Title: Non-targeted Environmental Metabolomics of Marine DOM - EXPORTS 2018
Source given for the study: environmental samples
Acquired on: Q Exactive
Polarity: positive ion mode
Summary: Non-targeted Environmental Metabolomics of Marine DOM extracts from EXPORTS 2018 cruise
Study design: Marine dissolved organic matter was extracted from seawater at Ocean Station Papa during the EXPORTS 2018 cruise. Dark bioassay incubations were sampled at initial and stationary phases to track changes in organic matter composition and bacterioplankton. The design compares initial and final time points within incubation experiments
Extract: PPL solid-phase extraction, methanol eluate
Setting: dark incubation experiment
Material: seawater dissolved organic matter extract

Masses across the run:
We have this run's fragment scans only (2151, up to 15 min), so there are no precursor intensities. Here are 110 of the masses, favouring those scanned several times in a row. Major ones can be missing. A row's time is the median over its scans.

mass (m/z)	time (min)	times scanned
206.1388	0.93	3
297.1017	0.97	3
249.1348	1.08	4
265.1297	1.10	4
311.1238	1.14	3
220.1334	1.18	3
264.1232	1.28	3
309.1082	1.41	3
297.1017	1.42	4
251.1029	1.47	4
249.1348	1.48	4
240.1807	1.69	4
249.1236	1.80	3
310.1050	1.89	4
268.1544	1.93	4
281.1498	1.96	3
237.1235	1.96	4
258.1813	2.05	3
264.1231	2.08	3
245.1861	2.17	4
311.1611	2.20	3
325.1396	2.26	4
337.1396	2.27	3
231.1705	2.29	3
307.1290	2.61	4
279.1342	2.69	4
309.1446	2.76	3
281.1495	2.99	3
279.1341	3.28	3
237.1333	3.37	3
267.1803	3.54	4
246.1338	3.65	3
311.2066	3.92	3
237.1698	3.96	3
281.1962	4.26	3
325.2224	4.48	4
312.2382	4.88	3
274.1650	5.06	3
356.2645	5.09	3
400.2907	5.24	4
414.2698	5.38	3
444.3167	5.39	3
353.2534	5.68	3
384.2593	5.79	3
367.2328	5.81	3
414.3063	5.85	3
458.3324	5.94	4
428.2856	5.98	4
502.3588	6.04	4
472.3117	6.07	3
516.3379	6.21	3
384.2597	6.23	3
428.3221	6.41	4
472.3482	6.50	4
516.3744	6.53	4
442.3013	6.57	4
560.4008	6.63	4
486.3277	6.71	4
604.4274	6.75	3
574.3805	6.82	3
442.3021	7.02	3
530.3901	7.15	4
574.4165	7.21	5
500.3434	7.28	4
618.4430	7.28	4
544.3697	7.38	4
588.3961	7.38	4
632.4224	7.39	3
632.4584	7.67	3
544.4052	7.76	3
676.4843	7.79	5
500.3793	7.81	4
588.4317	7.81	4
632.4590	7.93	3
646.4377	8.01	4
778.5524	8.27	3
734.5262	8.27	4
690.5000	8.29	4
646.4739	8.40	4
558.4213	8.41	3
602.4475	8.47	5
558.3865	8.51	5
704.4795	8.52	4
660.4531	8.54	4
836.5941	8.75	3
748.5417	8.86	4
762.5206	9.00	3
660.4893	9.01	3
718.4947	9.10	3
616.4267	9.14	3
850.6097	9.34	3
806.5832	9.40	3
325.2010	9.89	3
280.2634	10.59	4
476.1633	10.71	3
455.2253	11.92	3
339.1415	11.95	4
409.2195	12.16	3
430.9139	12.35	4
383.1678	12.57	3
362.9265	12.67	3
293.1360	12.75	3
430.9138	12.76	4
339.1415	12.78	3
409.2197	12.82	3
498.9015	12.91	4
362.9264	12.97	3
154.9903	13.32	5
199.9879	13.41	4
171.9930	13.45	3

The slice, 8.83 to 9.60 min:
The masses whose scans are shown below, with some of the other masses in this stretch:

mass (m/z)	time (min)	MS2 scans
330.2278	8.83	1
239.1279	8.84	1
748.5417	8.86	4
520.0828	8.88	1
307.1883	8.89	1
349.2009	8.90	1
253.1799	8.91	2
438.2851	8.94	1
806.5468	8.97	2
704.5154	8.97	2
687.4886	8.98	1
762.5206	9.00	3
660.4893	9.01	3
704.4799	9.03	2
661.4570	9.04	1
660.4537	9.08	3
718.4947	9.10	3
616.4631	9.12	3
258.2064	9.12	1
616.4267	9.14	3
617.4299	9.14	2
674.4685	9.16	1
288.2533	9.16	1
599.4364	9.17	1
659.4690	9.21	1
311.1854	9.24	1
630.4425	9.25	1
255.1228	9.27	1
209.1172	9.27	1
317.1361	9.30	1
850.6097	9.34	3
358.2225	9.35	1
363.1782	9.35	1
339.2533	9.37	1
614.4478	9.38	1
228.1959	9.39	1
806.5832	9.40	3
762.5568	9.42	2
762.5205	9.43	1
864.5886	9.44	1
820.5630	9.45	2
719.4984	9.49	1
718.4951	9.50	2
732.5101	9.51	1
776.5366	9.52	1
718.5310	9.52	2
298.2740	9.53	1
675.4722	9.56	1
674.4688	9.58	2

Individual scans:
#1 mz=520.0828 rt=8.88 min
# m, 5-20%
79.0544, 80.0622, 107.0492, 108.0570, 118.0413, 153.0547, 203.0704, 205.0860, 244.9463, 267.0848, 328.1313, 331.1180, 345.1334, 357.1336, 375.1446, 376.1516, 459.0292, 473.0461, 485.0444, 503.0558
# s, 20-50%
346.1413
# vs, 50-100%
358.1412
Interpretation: Neutral losses: NH3 to 503.0558. Small ions: 153.0547 C8H9O3+, 107.0492 C7H7O+, 79.0544 C6H7+.

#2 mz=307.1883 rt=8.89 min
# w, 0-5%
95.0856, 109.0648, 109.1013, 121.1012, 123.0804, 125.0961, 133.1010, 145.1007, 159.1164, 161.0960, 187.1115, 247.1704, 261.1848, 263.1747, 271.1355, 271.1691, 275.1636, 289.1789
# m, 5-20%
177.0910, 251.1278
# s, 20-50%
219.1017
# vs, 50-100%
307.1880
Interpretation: Neutral losses: H2O to 289.1789. Best ion formula, uncertain: C16H28NaO4+. The call may need more than this one scan.

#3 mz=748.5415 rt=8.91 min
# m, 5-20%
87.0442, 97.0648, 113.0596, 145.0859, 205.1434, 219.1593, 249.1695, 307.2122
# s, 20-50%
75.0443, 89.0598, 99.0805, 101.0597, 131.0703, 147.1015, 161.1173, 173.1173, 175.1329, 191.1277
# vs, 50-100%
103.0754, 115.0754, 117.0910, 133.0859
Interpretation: Ion C36H78NO14+, likely [M+NH4]+ of C36H74O14; structure open.

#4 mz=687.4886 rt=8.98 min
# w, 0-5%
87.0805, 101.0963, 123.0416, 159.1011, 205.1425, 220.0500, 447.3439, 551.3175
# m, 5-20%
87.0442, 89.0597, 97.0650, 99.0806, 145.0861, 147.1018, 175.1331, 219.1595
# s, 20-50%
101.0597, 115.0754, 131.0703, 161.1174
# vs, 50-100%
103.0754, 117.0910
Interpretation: Best ion formula, uncertain: C34H71O13+. This ion alone may not settle the call.

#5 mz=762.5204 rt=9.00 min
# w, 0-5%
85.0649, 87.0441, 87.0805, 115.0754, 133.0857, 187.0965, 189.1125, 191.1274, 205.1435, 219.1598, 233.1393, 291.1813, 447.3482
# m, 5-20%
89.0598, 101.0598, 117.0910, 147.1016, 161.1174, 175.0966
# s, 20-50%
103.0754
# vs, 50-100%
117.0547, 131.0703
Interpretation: Ion C36H76NO15+, likely [M+NH4]+ of C36H72O15; structure open. Likely class: Carboxylic acids and derivatives.

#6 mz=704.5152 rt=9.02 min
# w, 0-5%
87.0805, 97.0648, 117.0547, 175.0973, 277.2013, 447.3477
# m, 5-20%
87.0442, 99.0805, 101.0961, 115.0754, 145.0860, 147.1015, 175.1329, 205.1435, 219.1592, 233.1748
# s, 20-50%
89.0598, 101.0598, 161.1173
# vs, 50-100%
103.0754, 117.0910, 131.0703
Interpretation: Ion C34H74NO13+, likely [M+NH4]+ of C34H70O13; structure open. Likely class: Organooxygen compounds.

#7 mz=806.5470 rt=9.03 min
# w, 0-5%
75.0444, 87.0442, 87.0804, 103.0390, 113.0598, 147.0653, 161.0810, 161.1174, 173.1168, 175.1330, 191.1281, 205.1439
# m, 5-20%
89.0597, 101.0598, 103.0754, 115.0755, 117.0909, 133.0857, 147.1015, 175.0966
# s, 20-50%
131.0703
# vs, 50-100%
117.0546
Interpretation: Small ions: 133.0857 C6H13O3+, 131.0703 C6H11O3+, 117.0546 C5H9O3+, 103.0754 C5H11O2+, 89.0597 C4H9O2+.

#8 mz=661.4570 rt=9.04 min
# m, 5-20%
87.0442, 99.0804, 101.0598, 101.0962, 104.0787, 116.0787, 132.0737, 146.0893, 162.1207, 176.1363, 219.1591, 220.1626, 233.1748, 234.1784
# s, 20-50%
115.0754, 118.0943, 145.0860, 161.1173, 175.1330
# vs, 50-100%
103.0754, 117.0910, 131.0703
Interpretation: Ion C31H66NO13+, likely [M+NH4]+ of C31H62O13; structure open. What was isolated is the M+1 isotope of that ion.

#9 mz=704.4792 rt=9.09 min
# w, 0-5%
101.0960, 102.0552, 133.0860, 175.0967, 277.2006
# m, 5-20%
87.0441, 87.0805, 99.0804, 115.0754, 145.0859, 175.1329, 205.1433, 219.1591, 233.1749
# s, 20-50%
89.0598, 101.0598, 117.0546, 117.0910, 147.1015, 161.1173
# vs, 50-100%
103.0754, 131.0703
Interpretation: Small ions: 131.0703 C6H11O3+, 117.0910 C6H13O2+, 117.0546 C5H9O3+, 103.0754 C5H11O2+, 89.0598 C4H9O2+. Formula candidates: C33H70NO14+ 0.39.

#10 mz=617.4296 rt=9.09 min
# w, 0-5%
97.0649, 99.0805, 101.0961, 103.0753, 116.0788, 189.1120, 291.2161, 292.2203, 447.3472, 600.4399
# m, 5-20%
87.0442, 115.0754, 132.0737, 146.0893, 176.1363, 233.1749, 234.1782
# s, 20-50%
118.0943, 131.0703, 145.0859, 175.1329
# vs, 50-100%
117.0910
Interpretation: Ion C29H62NO12+, likely [M+NH4]+ of C29H58O12; structure open. What was isolated is the M+1 isotope of that ion.

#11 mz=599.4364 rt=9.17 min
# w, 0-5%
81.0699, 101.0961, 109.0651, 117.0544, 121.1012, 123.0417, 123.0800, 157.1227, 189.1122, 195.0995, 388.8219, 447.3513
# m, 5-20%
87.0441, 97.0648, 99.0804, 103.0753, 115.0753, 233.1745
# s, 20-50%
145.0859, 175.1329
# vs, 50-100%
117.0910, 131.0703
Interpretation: [M+H]+ of C30H62O11, probably PPG (10), CC(O)COC(C)COC(C)COC(C)COC(C)COC(C)COC(C)COC(C)COC(C)COC(C)CO. Likely class: Organooxygen compounds.
Possible structures for C30H62O11 [M+H]+ (probability): PPG (10), CC(O)COC(C)COC(C)COC(C)COC(C)COC(C)COC(C)COC(C)COC(C)COC(C)CO, p=0.72; CC(O)COC(C)COC(C)COC(C)COC(C)COCC(C)OCC(C)OCC(C)OCC(C)OCC(C)O, p=0.14; something else, p=0.14

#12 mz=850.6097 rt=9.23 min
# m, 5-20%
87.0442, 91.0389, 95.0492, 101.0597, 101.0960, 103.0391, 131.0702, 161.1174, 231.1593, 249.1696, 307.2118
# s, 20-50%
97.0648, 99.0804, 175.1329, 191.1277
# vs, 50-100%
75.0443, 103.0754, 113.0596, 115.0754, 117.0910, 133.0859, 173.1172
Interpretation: Best ion formula, uncertain: C41H88NO16+.

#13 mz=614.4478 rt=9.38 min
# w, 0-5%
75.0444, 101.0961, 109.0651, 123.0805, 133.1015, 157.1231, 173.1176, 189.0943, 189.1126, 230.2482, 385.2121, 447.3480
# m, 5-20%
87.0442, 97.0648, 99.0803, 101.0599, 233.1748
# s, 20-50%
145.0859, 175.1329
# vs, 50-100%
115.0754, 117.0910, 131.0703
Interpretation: Ion C30H64NO11+, likely [M+NH4]+ of C30H60O11; structure open. Likely class: Organooxygen compounds.
Possible structures for C30H60O11 [M+NH4]+ (probability): CC(O)COC(C)COC(C)COC(C)COC(C)COC(C)COC(C)COC(C)COC(C)COCC1CO1 (in silico), p=0.14; CC(CO)OCC(C)OCC(C)OCC(C)OCC(C)OCC(C)OCC(C)OCC(C)OCC(C)OCC1CO1 (in silico), p=0.03; something else, p=0.83

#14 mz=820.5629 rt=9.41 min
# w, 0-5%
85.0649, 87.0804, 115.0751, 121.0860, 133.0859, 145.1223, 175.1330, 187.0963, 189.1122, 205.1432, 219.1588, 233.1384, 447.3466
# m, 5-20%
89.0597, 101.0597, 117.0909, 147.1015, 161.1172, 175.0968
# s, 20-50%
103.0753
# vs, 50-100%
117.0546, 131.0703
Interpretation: Small ions: 147.1015 C7H15O3+, 131.0703 C6H11O3+, 117.0546 C5H9O3+, 103.0753 C5H11O2+, 101.0597 C5H9O2+.

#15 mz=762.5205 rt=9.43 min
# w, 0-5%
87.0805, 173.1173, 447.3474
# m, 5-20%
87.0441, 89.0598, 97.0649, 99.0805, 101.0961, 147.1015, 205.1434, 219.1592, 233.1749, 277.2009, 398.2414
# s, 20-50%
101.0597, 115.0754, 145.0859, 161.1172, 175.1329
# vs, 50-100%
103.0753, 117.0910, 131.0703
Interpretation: Ion C36H76NO15+, likely [M+NH4]+ of C36H72O15; structure open. Likely class: Carboxylic acids and derivatives.

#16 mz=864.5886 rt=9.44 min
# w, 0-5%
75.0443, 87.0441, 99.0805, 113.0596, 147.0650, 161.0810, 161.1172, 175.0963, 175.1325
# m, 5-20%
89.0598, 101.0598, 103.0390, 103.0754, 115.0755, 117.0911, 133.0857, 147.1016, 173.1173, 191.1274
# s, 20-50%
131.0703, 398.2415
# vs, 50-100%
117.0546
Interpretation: Small ions: 131.0703 C6H11O3+, 117.0546 C5H9O3+, 115.0755 C6H11O2+, 103.0754 C5H11O2+, 89.0598 C4H9O2+.

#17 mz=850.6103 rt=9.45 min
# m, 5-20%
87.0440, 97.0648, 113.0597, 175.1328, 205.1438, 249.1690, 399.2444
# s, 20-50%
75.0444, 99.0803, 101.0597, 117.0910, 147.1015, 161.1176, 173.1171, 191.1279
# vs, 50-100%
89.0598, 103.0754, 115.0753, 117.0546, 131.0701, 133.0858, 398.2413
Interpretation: Best ion formula, uncertain: C41H88NO16+.

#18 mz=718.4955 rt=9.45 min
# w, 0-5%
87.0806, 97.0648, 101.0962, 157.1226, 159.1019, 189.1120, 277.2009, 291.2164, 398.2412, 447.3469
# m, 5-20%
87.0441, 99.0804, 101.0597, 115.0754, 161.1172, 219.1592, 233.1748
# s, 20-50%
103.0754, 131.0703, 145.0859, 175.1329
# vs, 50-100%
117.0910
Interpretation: Small ions: 145.0859 C7H13O3+, 131.0703 C6H11O3+, 117.0910 C6H13O2+, 115.0754 C6H11O2+, 103.0754 C5H11O2+. Formula candidates: C34H72NO14+ 0.17.

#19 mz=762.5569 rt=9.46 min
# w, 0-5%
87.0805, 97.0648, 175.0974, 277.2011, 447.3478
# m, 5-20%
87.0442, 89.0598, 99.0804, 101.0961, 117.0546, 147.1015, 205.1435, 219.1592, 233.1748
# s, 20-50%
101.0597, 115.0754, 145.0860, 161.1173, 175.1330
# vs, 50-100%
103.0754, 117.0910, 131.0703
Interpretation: Small ions: 161.1173 C8H17O3+, 145.0860 C7H13O3+, 131.0703 C6H11O3+, 117.0910 C6H13O2+, 103.0754 C5H11O2+.

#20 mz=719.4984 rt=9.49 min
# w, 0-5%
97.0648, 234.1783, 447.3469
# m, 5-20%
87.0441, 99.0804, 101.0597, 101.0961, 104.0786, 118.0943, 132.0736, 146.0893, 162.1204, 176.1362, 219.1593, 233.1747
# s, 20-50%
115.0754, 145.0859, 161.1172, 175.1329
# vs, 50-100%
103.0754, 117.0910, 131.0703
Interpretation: Small ions: 145.0859 C7H13O3+, 131.0703 C6H11O3+, 117.0910 C6H13O2+, 115.0754 C6H11O2+, 103.0754 C5H11O2+.

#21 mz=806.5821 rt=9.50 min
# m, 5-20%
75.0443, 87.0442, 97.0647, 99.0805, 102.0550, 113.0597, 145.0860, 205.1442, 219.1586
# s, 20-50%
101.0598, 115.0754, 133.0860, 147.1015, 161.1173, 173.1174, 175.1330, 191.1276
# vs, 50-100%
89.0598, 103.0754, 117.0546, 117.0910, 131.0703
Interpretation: Best ion formula, uncertain: C39H84NO15+.

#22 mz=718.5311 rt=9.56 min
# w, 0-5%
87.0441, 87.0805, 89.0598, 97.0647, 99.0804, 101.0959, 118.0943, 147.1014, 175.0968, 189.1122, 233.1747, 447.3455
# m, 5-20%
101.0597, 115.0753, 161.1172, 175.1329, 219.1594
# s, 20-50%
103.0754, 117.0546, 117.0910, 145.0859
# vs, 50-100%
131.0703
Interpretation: Ion C35H76NO13+, likely [M+NH4]+ of C35H72O13; structure open.
Possible structures for C35H72O13 [M+NH4]+ (probability): CC(O)COC(C)COC(C)COC(C)COC(C)COC(C)COC(C)COC(C)COC(C)COC(C)COC(C)COCCO (in silico), p=0.13; CC(CO)OCC(C)OCC(C)OCC(C)OCC(C)OCC(C)OCC(C)OCC(C)OCC(C)OCC(C)OCC(C)OCCO (in silico), p=0.05; something else, p=0.82

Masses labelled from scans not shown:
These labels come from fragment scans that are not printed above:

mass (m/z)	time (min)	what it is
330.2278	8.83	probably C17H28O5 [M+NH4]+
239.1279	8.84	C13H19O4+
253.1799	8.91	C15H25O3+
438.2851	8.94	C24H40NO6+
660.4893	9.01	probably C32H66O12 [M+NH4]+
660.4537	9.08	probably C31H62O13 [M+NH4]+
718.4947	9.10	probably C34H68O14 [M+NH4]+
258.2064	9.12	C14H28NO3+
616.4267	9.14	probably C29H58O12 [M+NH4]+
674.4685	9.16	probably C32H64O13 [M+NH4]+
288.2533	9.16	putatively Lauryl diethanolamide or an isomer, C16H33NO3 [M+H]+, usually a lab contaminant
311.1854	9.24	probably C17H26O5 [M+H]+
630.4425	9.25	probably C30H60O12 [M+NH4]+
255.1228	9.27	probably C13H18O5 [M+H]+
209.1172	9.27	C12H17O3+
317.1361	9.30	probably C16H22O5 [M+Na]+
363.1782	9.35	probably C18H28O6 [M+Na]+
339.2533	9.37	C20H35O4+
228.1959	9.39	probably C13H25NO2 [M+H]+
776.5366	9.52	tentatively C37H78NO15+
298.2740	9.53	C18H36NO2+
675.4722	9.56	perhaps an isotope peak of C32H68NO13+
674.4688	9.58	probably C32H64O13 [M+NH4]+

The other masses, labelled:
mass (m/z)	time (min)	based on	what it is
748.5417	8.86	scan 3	probably C36H74O14 [M+NH4]+
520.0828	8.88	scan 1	unknown
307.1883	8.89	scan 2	tentatively C16H28NaO4+
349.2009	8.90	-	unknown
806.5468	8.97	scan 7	unknown
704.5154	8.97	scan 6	probably C34H70O13 [M+NH4]+
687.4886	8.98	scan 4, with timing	probably [M+H]+ of the molecule that gives 704.5154 (C34H70O13)
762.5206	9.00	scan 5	probably C36H72O15 [M+NH4]+
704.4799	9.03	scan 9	unknown
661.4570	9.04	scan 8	perhaps an isotope peak of C31H66NO13+
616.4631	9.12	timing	probably [M+NH4]+ of the molecule that gives 599.4364 (likely PPG (10)), usually a lab contaminant
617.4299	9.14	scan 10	perhaps an isotope peak of C29H62NO12+
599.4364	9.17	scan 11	likely PPG (10), C30H62O11 [M+H]+, usually a lab contaminant
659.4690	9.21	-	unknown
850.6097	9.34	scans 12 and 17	tentatively C41H88NO16+
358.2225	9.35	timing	probably [M+NH4]+ of the molecule that gives 363.1782 (C18H28O6)
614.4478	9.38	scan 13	probably C30H60O11 [M+NH4]+
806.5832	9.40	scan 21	tentatively C39H84NO15+
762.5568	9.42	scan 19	unknown
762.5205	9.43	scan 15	probably C36H72O15 [M+NH4]+
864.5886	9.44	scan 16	unknown
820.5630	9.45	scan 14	unknown
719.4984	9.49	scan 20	unknown
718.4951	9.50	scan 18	unknown
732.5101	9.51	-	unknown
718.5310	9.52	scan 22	probably C35H72O13 [M+NH4]+

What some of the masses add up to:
- At 8.97 min, 2 masses probably come from one molecule, C34H70O13: 704.5154 [M+NH4]+ and 687.4886 [M+H]+.
- At 9.17 min, 2 masses probably come from one molecule, likely PPG (10) (C30H62O11), usually a lab contaminant: 599.4364 [M+H]+ and 616.4631 [M+NH4]+.
- At 9.35 min, 2 masses probably come from one molecule, C18H28O6: 363.1782 [M+Na]+ and 358.2225 [M+NH4]+.